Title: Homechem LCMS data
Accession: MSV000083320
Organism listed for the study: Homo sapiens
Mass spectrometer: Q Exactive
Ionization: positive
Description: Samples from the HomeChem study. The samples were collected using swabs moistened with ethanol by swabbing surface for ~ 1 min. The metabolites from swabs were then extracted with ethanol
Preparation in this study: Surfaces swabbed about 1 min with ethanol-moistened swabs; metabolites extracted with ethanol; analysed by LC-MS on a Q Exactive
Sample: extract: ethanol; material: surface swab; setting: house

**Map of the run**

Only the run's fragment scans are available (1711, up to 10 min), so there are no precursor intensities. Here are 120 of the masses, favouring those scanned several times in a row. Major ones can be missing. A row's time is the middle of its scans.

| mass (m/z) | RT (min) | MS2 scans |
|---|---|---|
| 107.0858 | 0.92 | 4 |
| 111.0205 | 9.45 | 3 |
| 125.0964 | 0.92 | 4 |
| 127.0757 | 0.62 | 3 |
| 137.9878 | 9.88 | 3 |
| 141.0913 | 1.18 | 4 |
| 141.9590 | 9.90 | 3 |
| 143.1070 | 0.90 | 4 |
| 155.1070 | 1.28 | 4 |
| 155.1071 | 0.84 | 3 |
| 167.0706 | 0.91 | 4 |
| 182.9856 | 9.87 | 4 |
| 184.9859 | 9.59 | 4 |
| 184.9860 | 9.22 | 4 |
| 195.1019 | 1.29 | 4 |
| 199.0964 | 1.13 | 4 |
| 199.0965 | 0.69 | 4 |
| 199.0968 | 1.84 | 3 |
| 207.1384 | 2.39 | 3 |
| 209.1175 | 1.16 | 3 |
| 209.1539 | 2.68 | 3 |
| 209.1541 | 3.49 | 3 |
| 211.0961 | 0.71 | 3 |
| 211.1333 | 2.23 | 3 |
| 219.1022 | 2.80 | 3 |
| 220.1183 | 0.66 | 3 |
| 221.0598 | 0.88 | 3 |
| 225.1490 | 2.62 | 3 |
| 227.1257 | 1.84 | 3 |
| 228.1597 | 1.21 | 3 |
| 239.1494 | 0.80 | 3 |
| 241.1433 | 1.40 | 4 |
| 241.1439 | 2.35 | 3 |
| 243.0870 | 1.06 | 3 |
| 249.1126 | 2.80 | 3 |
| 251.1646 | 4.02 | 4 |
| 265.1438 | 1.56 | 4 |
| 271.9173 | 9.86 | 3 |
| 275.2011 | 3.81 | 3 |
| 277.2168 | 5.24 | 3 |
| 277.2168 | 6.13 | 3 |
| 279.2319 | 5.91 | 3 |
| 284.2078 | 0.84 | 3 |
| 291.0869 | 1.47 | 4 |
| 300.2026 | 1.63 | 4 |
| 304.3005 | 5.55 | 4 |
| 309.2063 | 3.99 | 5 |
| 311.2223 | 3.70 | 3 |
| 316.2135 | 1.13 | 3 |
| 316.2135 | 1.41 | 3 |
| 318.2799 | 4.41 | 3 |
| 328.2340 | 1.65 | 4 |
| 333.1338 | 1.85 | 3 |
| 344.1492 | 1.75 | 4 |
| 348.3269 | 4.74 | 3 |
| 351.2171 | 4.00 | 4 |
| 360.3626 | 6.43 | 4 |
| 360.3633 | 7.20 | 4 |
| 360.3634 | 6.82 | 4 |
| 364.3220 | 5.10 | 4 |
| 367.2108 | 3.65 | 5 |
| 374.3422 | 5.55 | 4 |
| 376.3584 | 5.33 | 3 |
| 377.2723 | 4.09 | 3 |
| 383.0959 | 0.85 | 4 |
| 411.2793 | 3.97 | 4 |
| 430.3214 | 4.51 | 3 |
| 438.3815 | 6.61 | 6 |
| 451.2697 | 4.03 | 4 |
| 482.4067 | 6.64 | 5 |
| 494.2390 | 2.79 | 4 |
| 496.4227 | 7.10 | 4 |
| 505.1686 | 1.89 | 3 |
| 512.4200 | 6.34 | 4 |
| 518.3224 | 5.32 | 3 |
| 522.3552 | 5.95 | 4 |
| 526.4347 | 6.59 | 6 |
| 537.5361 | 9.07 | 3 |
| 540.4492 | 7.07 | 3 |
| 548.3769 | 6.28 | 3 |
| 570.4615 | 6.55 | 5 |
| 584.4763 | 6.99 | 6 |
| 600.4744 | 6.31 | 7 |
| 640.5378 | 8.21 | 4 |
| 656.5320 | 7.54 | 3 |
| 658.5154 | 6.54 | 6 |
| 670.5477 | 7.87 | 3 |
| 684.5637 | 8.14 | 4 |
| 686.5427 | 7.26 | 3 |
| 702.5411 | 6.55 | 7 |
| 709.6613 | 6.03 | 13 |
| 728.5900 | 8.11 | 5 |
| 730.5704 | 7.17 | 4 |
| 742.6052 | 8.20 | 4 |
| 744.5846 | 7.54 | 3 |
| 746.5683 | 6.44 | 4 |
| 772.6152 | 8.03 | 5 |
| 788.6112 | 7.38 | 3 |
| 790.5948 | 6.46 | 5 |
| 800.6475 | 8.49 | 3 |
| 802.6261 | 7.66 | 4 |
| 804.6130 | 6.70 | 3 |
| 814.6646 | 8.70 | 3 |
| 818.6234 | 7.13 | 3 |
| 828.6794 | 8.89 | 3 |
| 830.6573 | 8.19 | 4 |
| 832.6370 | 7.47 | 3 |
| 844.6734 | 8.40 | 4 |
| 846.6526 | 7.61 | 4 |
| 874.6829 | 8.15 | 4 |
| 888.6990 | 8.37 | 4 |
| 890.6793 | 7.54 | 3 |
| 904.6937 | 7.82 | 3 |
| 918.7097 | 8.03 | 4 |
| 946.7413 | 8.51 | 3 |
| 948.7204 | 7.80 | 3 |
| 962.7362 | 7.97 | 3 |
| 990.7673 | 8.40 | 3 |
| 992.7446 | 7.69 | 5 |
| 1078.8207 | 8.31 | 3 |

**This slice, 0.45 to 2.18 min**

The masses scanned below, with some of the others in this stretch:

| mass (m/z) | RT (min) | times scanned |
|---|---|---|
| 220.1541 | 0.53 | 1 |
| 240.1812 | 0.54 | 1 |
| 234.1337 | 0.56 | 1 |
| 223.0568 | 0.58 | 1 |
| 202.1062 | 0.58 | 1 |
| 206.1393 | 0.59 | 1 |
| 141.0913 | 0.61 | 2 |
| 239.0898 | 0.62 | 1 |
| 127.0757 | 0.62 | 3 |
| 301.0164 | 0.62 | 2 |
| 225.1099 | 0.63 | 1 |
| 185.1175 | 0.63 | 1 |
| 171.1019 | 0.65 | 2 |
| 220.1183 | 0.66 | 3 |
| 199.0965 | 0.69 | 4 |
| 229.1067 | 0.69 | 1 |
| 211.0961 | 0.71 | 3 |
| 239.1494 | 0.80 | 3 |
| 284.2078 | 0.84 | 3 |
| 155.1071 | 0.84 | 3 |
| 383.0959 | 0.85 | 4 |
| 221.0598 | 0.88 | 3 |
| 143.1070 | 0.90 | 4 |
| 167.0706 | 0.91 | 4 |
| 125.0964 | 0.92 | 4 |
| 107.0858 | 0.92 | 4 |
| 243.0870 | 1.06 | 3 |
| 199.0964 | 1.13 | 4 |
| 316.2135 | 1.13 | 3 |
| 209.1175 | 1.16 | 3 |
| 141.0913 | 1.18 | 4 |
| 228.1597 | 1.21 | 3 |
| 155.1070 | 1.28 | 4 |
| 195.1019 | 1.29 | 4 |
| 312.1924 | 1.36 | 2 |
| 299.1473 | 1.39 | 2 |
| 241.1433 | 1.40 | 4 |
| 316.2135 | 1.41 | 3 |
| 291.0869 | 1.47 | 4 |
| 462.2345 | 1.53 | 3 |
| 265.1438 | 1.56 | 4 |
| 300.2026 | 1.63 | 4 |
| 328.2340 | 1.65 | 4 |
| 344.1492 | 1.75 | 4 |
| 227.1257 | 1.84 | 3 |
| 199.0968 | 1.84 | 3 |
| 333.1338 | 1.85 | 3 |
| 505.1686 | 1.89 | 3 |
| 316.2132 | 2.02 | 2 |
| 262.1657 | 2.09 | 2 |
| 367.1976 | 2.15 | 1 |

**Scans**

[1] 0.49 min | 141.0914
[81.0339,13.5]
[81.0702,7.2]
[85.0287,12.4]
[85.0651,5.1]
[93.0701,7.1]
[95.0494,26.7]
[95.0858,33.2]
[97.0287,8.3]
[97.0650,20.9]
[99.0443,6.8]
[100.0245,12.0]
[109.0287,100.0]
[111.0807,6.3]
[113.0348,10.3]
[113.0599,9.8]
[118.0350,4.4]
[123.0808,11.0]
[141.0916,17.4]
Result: The ion is C8H13O2+.

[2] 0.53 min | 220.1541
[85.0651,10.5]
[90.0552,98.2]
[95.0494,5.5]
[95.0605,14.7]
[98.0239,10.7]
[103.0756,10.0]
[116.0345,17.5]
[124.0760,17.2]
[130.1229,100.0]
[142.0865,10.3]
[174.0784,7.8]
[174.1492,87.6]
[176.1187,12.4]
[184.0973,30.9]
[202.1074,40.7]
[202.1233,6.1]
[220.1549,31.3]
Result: Likely formula C10H21NO4 ([M+H]+, ion C10H22NO4+). Likely class: Carboxylic acids and derivatives.
Peak assignments:
220.1549: C10H22NO4+ precursor
174.1492: C9H20NO2+ (CH2O2 lost)
142.0865: C7H12NO2+
130.1229: C7H16NO+ (C3H6O3 lost)
124.0760: C7H10NO+
116.0345: C4H6NO3+
103.0756: C5H11O2+ (C5H11NO2 lost)
98.0239: C4H4NO2+
95.0494: C6H7O+
90.0552: C3H8NO2+ (C7H14O2 lost)
85.0651: C5H9O+ (C5H13NO3 lost)
Possible structures for C10H21NO4 [M+H]+ (probability):
CC(C)CC(C(=O)O)N(CCO)CCO (in silico) 13%
CCC(C)C(C(=O)O)N(CCO)CCO (in silico) 4%
something else 83%

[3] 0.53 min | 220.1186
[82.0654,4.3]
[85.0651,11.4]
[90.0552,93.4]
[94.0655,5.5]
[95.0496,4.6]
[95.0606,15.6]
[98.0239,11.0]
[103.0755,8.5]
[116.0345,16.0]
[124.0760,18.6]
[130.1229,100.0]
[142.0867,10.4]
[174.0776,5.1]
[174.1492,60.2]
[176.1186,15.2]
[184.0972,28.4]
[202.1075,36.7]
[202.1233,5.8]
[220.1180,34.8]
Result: Likely pantothenic acid, CC(C)(CO)C(O)C(=O)NCCC(=O)O or a close isomer (C9H17NO5, [M+H]+).
Peak assignments:
220.1180: C9H18NO5+ precursor
202.1075: C9H16NO4+ (H2O lost)
184.0972: C9H14NO3+ (2 H2O lost)
142.0867: C7H12NO2+ (C2H6O3 lost)
130.1229: C7H16NO+ (C2H2O4 lost)
124.0760: C7H10NO+
116.0345: C4H6NO3+ (C5H12O2 lost)
103.0755: C5H11O2+ (C4H7NO3 lost)
98.0239: C4H4NO2+
95.0496: C6H7O+
94.0655: C6H8N+
90.0552: C3H8NO2+ (C6H10O3 lost)
85.0651: C5H9O+ (C4H9NO4 lost)
82.0654: C5H8N+ (C4H10O5 lost)
Possible structures for C9H17NO5 [M+H]+ (probability):
pantothenic acid, CC(C)(CO)C(O)C(=O)NCCC(=O)O 49%
something else 51%

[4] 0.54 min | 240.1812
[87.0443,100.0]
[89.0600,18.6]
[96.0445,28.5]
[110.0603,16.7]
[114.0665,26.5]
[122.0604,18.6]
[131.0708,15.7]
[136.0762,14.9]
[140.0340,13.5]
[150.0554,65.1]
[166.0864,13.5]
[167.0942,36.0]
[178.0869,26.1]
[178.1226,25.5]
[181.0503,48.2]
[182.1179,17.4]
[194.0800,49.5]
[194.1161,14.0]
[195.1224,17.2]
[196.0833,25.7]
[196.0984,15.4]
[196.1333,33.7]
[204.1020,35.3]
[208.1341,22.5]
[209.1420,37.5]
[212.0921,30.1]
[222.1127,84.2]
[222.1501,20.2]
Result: The ion is C10H26NO5+. This scan alone may not settle the call.

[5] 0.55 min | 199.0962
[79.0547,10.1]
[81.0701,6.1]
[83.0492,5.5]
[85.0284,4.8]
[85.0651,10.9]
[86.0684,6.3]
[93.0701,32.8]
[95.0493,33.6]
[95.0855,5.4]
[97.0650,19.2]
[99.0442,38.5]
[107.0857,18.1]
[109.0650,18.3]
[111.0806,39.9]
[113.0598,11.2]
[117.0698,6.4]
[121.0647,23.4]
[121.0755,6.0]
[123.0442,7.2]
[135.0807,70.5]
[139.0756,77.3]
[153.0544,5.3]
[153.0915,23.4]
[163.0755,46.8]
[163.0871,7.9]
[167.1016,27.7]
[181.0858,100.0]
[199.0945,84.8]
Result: Neutral losses: H2O to 181.0858, 2 H2O to 163.0755, C2H4O2 to 139.0756, CH2O2 + H2O to 135.0807. Low-mass fragments fit 153.0915 C9H13O2+, 153.0544 C8H9O3+, 135.0807 C9H11O+, 123.0442 C7H7O2+, 121.0647 C8H9O+, 113.0598 C6H9O2+, 111.0806 C7H11O+, 109.0650 C7H9O+, 107.0857 C8H11+, 99.0442 C5H7O2+, 97.0650 C6H9O+, 95.0855 C7H11+, 95.0493 C6H7O+, 93.0701 C7H9+, 85.0651 C5H9O+, 83.0492 C5H7O+, 81.0701 C6H9+, 79.0547 C6H7+.

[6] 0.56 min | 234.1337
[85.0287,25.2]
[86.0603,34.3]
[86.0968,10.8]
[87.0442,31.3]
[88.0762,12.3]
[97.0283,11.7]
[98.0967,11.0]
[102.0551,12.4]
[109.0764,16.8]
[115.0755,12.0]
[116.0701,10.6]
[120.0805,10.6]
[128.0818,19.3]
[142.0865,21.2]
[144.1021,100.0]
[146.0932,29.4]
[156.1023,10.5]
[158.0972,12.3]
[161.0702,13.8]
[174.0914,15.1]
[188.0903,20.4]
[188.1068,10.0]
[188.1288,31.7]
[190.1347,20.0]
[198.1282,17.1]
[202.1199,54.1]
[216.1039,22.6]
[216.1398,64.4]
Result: Best ion formula, uncertain: C10H20NO5+. This scan alone may not settle the call.
Peak assignments:
188.1288: C9H18NO3+ (CH2O2 lost)
156.1023: C8H14NO2+ (C2H6O3 lost)
144.1021: C7H14NO2+ (C3H6O3 lost)
142.0865: C7H12NO2+ (C3H8O3 lost)
120.0805: C8H10N+
116.0701: C5H10NO2+ (C5H10O3 lost)
115.0755: C6H11O2+ (C4H9NO3 lost)
102.0551: C4H8NO2+ (C6H12O3 lost)
98.0967: C6H12N+ (C4H8O5 lost)
97.0283: C5H5O2+
88.0762: C4H10NO+ (C6H10O4 lost)
87.0442: C4H7O2+ (C6H13NO3 lost)
86.0968: C5H12N+ (C5H8O5 lost)
86.0603: C4H8NO+ (C6H12O4 lost)
85.0287: C4H5O2+ (C6H15NO3 lost)

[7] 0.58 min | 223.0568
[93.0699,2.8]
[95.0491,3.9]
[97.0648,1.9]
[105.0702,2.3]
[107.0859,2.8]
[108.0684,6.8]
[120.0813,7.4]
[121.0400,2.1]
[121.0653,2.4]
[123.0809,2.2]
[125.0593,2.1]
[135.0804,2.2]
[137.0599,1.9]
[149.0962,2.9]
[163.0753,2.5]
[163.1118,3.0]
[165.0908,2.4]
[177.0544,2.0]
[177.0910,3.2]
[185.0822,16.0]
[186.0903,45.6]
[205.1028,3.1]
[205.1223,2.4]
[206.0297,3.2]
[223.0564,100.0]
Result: Low-mass fragments fit 121.0653 C8H9O+, 95.0491 C6H7O+, 93.0699 C7H9+.

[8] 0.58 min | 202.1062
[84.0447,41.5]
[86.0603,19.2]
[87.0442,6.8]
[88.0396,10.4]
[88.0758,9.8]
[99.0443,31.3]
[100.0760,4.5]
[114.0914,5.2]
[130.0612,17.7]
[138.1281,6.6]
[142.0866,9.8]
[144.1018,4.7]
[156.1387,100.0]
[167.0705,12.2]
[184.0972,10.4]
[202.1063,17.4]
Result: Low-mass fragments fit 142.0866 C7H12NO2+, 114.0914 C6H12NO+, 99.0443 C5H7O2+, 88.0758 C4H10NO+, 88.0396 C3H6NO2+, 87.0442 C4H7O2+, 86.0603 C4H8NO+, 84.0447 C4H6NO+.

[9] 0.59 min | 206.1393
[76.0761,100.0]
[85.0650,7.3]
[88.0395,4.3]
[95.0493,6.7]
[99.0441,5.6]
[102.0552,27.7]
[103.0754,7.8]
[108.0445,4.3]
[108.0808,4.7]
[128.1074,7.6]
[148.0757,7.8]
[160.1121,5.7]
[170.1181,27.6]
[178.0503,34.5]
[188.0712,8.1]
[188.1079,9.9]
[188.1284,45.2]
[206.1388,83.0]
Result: Likely Dexpanthenol, CC(C)(CO)C(O)C(=O)NCCCO (C9H19NO4, [M+H]+).
Peak assignments:
206.1388: C9H20NO4+ precursor
188.1284: C9H18NO3+ (H2O lost)
170.1181: C9H16NO2+ (2 H2O lost)
128.1074: C7H14NO+ (C2H6O3 lost)
108.0808: C7H10N+
108.0445: C6H6NO+
103.0754: C5H11O2+ (C4H9NO2 lost)
102.0552: C4H8NO2+ (C5H12O2 lost)
99.0441: C5H7O2+
95.0493: C6H7O+
88.0395: C3H6NO2+ (C6H14O2 lost)
85.0650: C5H9O+ (C4H11NO3 lost)
76.0761: C3H10NO+ (C6H10O3 lost)
Possible structures for C9H19NO4 [M+H]+ (probability):
Dexpanthenol, CC(C)(CO)C(O)C(=O)NCCCO 71%
CC(O)CNC(=O)C(O)C(C)(C)CO (in silico) 3%
2,4-dihydroxy-2-(3-hydroxypropylamino)-3,3-dimethylbutanal, CC(C)(CO)C(O)(C=O)NCCCO 3%
2,4-dihydroxy-N-(3-hydroxypropyl)-2,3-dimethylbutanamide, CC(CO)C(C)(O)C(=O)NCCCO 3%
something else 20%

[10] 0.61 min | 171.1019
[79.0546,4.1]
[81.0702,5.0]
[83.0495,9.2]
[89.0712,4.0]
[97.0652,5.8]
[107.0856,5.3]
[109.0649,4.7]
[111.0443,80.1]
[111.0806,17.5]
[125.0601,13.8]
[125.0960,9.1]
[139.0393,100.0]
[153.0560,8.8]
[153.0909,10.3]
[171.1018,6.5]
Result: Likely formula C9H14O3 ([M+H]+, ion C9H15O3+).
Peak assignments:
171.1018: C9H15O3+ precursor
153.0909: C9H13O2+ (H2O lost)
125.0960: C8H13O+ (CH2O2 lost)
125.0601: C7H9O2+ (C2H6O lost)
111.0806: C7H11O+ (C2H4O2 lost)
111.0443: C6H7O2+ (C3H8O lost)
109.0649: C7H9O+ (C2H6O2 lost)
107.0856: C8H11+ (CH2O2 + H2O lost)
97.0652: C6H9O+ (C3H6O2 lost)
83.0495: C5H7O+ (C4H8O2 lost)
81.0702: C6H9+ (C3H6O3 lost)
79.0546: C6H7+ (C3H8O3 lost)

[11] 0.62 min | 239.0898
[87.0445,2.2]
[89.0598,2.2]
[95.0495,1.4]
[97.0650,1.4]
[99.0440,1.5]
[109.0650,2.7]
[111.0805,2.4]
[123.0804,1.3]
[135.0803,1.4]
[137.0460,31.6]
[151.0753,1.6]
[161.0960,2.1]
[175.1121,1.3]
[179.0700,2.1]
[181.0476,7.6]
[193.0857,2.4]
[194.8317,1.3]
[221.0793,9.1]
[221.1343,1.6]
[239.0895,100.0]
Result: The ion is C10H16NaO5+. This scan alone may not settle the call.

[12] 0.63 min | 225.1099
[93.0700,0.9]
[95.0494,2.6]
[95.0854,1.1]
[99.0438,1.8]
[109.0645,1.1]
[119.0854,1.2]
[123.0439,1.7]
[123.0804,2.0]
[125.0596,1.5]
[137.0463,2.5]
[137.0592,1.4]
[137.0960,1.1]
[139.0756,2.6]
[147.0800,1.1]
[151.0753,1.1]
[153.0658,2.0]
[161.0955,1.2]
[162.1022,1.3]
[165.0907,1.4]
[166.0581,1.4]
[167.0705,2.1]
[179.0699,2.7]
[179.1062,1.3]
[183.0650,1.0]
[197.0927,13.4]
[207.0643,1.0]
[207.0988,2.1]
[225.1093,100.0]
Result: Best ion formula, uncertain: C10H18NaO4+. This scan alone may not settle the call.

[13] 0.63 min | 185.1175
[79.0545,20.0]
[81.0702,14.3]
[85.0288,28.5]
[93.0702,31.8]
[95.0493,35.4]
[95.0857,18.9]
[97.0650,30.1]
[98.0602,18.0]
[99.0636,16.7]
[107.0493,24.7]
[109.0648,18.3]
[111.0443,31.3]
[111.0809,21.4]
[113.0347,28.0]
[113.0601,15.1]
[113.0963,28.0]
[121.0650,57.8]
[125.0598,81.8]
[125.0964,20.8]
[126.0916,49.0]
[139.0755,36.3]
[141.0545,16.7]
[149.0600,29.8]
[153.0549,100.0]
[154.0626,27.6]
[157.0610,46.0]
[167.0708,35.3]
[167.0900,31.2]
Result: Likely formula C10H16O3 ([M+H]+, ion C10H17O3+). This scan alone may not settle the call.
Peak assignments:
141.0545: C7H9O3+ (C3H8 lost)
139.0755: C8H11O2+ (C2H6O lost)
125.0964: C8H13O+ (C2H4O2 lost)
125.0598: C7H9O2+ (C3H8O lost)
121.0650: C8H9O+
113.0963: C7H13O+ (C3H4O2 lost)
113.0601: C6H9O2+ (C4H8O lost)
111.0809: C7H11O+ (C3H6O2 lost)
111.0443: C6H7O2+ (C4H10O lost)
109.0648: C7H9O+ (C3H8O2 lost)
107.0493: C7H7O+
97.0650: C6H9O+ (C4H8O2 lost)
95.0857: C7H11+ (C3H6O3 lost)
95.0493: C6H7O+ (C4H10O2 lost)
93.0702: C7H9+ (C3H8O3 lost)
85.0288: C4H5O2+ (C6H12O lost)
81.0702: C6H9+ (C4H8O3 lost)
79.0545: C6H7+ (C4H10O3 lost)

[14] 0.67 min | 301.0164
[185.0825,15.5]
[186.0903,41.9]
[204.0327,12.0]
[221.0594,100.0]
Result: Neutral losses: SO3 to 221.0594. Candidate ion formulas, none certain: C10H10ClN4O3S+ 0.46.

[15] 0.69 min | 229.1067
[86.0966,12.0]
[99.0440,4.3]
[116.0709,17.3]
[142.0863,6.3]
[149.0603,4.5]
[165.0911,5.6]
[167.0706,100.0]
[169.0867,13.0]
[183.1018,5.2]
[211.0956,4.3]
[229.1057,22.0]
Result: Low-mass fragments fit 169.0867 C9H13O3+, 167.0706 C9H11O3+, 86.0966 C5H12N+.

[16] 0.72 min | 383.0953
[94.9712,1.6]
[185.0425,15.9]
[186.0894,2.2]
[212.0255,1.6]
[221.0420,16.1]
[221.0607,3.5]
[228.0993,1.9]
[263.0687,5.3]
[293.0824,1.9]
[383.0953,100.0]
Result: Likely formula C15H20O10 ([M+Na]+, ion C15H20NaO10+).
Peak assignments:
383.0953: C15H20NaO10+ precursor
228.0993: C11H16O5+•
221.0420: C9H10NaO5+ (C6H10O5 lost)
185.0425: C6H10NaO5+ (C9H10O5 lost)
Possible structures for C15H20O10 [M+Na]+ (probability):
Glucosyringic acid, COc1cc(C(=O)O)cc(OC)c1OC1OC(CO)C(O)C(O)C1O 14%
Benzoic acid + 1O, 2MeO, O-Hex, COc1cc(C(=O)OC2OC(CO)C(O)C(O)C2O)cc(OC)c1O 11%
COc1cc(C(=O)OC2OC(CO)C(O)C(O)C2O)cc(O)c1OC 6%
something else 69%

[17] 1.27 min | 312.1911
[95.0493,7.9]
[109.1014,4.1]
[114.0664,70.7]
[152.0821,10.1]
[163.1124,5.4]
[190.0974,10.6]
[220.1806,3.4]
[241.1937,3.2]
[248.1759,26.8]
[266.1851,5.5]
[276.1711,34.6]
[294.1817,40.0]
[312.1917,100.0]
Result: Neutral losses: CH2O2 + H2O to 248.1759. Low-mass fragments fit 163.1124 C11H15O+, 152.0821 C7H10N3O+, 114.0664 C4H8N3O+, 109.1014 C8H13+, 95.0493 C6H7O+.

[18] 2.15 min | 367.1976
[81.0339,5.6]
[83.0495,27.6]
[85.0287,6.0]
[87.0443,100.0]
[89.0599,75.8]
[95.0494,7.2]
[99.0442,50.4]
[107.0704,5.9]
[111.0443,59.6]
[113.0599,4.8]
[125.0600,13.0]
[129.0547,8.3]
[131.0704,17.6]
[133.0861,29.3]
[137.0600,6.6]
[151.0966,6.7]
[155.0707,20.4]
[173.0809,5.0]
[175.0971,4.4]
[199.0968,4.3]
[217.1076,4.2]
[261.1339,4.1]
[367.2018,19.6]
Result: Likely formula C16H30O9 ([M+H]+, ion C16H31O9+).
Peak assignments:
261.1339: C12H21O6+ (C4H10O3 lost)
217.1076: C10H17O5+ (C6H14O4 lost)
199.0968: C10H15O4+
175.0971: C8H15O4+ (C8H16O5 lost)
173.0809: C8H13O4+ (C8H18O5 lost)
155.0707: C8H11O3+
151.0966: C6H15O4+
137.0600: C8H9O2+
133.0861: C6H13O3+
131.0704: C6H11O3+
129.0547: C6H9O3+
125.0600: C7H9O2+
113.0599: C6H9O2+
111.0443: C6H7O2+
107.0704: C4H11O3+
99.0442: C5H7O2+
95.0494: C6H7O+
89.0599: C4H9O2+
87.0443: C4H7O2+
85.0287: C4H5O2+
83.0495: C5H7O+
81.0339: C5H5O+
Possible structures for C16H30O9 [M+H]+ (probability):
OCCOCCOCCOC=COC=COCCOCCOCCO 40%
OCCOCCOCCOC1COC2C(OCCOCCO)COC12 (in silico) 6%
something else 54%

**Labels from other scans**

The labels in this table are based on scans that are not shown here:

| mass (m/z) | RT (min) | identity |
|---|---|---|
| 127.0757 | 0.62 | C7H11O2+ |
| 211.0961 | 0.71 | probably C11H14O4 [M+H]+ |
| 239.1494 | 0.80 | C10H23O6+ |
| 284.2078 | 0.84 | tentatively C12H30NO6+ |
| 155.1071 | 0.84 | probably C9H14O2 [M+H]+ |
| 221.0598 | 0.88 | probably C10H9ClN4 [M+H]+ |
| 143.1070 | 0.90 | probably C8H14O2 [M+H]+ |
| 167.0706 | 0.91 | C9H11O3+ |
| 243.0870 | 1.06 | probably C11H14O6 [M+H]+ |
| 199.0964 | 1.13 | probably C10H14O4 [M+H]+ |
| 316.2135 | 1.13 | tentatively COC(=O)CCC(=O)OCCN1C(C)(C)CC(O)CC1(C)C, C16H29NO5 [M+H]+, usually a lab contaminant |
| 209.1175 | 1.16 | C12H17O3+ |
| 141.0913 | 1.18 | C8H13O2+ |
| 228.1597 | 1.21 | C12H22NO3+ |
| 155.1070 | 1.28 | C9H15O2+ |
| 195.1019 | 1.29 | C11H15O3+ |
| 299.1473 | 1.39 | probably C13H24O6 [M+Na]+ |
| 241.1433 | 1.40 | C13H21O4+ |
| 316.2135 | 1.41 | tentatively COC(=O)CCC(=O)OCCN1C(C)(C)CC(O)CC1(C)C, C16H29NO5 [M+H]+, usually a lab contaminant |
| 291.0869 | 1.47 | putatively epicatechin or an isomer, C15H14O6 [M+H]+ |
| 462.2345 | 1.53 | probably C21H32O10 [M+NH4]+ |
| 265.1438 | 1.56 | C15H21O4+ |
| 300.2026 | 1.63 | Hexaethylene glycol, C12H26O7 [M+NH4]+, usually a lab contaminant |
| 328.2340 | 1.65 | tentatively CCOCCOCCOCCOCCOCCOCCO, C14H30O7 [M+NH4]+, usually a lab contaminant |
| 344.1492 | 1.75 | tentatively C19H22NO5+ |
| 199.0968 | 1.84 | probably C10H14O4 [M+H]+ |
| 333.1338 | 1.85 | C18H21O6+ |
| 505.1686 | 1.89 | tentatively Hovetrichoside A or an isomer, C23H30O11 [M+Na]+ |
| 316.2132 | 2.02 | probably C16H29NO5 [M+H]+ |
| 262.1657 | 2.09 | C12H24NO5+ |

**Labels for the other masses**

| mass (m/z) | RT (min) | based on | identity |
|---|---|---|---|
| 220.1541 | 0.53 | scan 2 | probably C10H21NO4 [M+H]+ |
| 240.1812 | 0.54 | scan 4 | probably C10H26NO5+ |
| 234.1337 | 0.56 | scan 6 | tentatively C10H20NO5+ |
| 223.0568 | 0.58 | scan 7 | unknown |
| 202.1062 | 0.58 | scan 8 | unknown |
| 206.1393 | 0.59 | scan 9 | likely Dexpanthenol, C9H19NO4 [M+H]+ |
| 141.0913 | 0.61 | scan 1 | probably C8H13O2+ |
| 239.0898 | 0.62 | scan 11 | probably C10H16NaO5+ |
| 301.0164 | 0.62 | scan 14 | unknown |
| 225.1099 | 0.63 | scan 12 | tentatively C10H18NaO4+ |
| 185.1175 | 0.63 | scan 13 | probably C10H16O3 [M+H]+ |
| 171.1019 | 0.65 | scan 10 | probably C9H14O3 [M+H]+ |
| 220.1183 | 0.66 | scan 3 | likely pantothenic acid or an isomer, C9H17NO5 [M+H]+ |
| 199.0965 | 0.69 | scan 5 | unknown |
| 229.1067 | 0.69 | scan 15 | unknown |
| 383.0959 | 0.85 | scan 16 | probably C15H20O10 [M+Na]+ |
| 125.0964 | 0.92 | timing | probably [M+H-H2O]+ of the molecule that gives 143.1070 (C8H14O2) |
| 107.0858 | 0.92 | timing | probably [M+H-2H2O]+ of the molecule that gives 143.1070 (C8H14O2) |
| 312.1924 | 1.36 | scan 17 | unknown |
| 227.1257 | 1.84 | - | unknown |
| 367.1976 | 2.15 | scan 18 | probably C16H30O9 [M+H]+, in a PEG-type series, so probably a contaminant |

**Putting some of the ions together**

- At 0.90 min, 3 masses probably come from one molecule, C8H14O2: 143.1070 [M+H]+, 125.0964 [M+H-H2O]+ and 107.0858 [M+H-2H2O]+.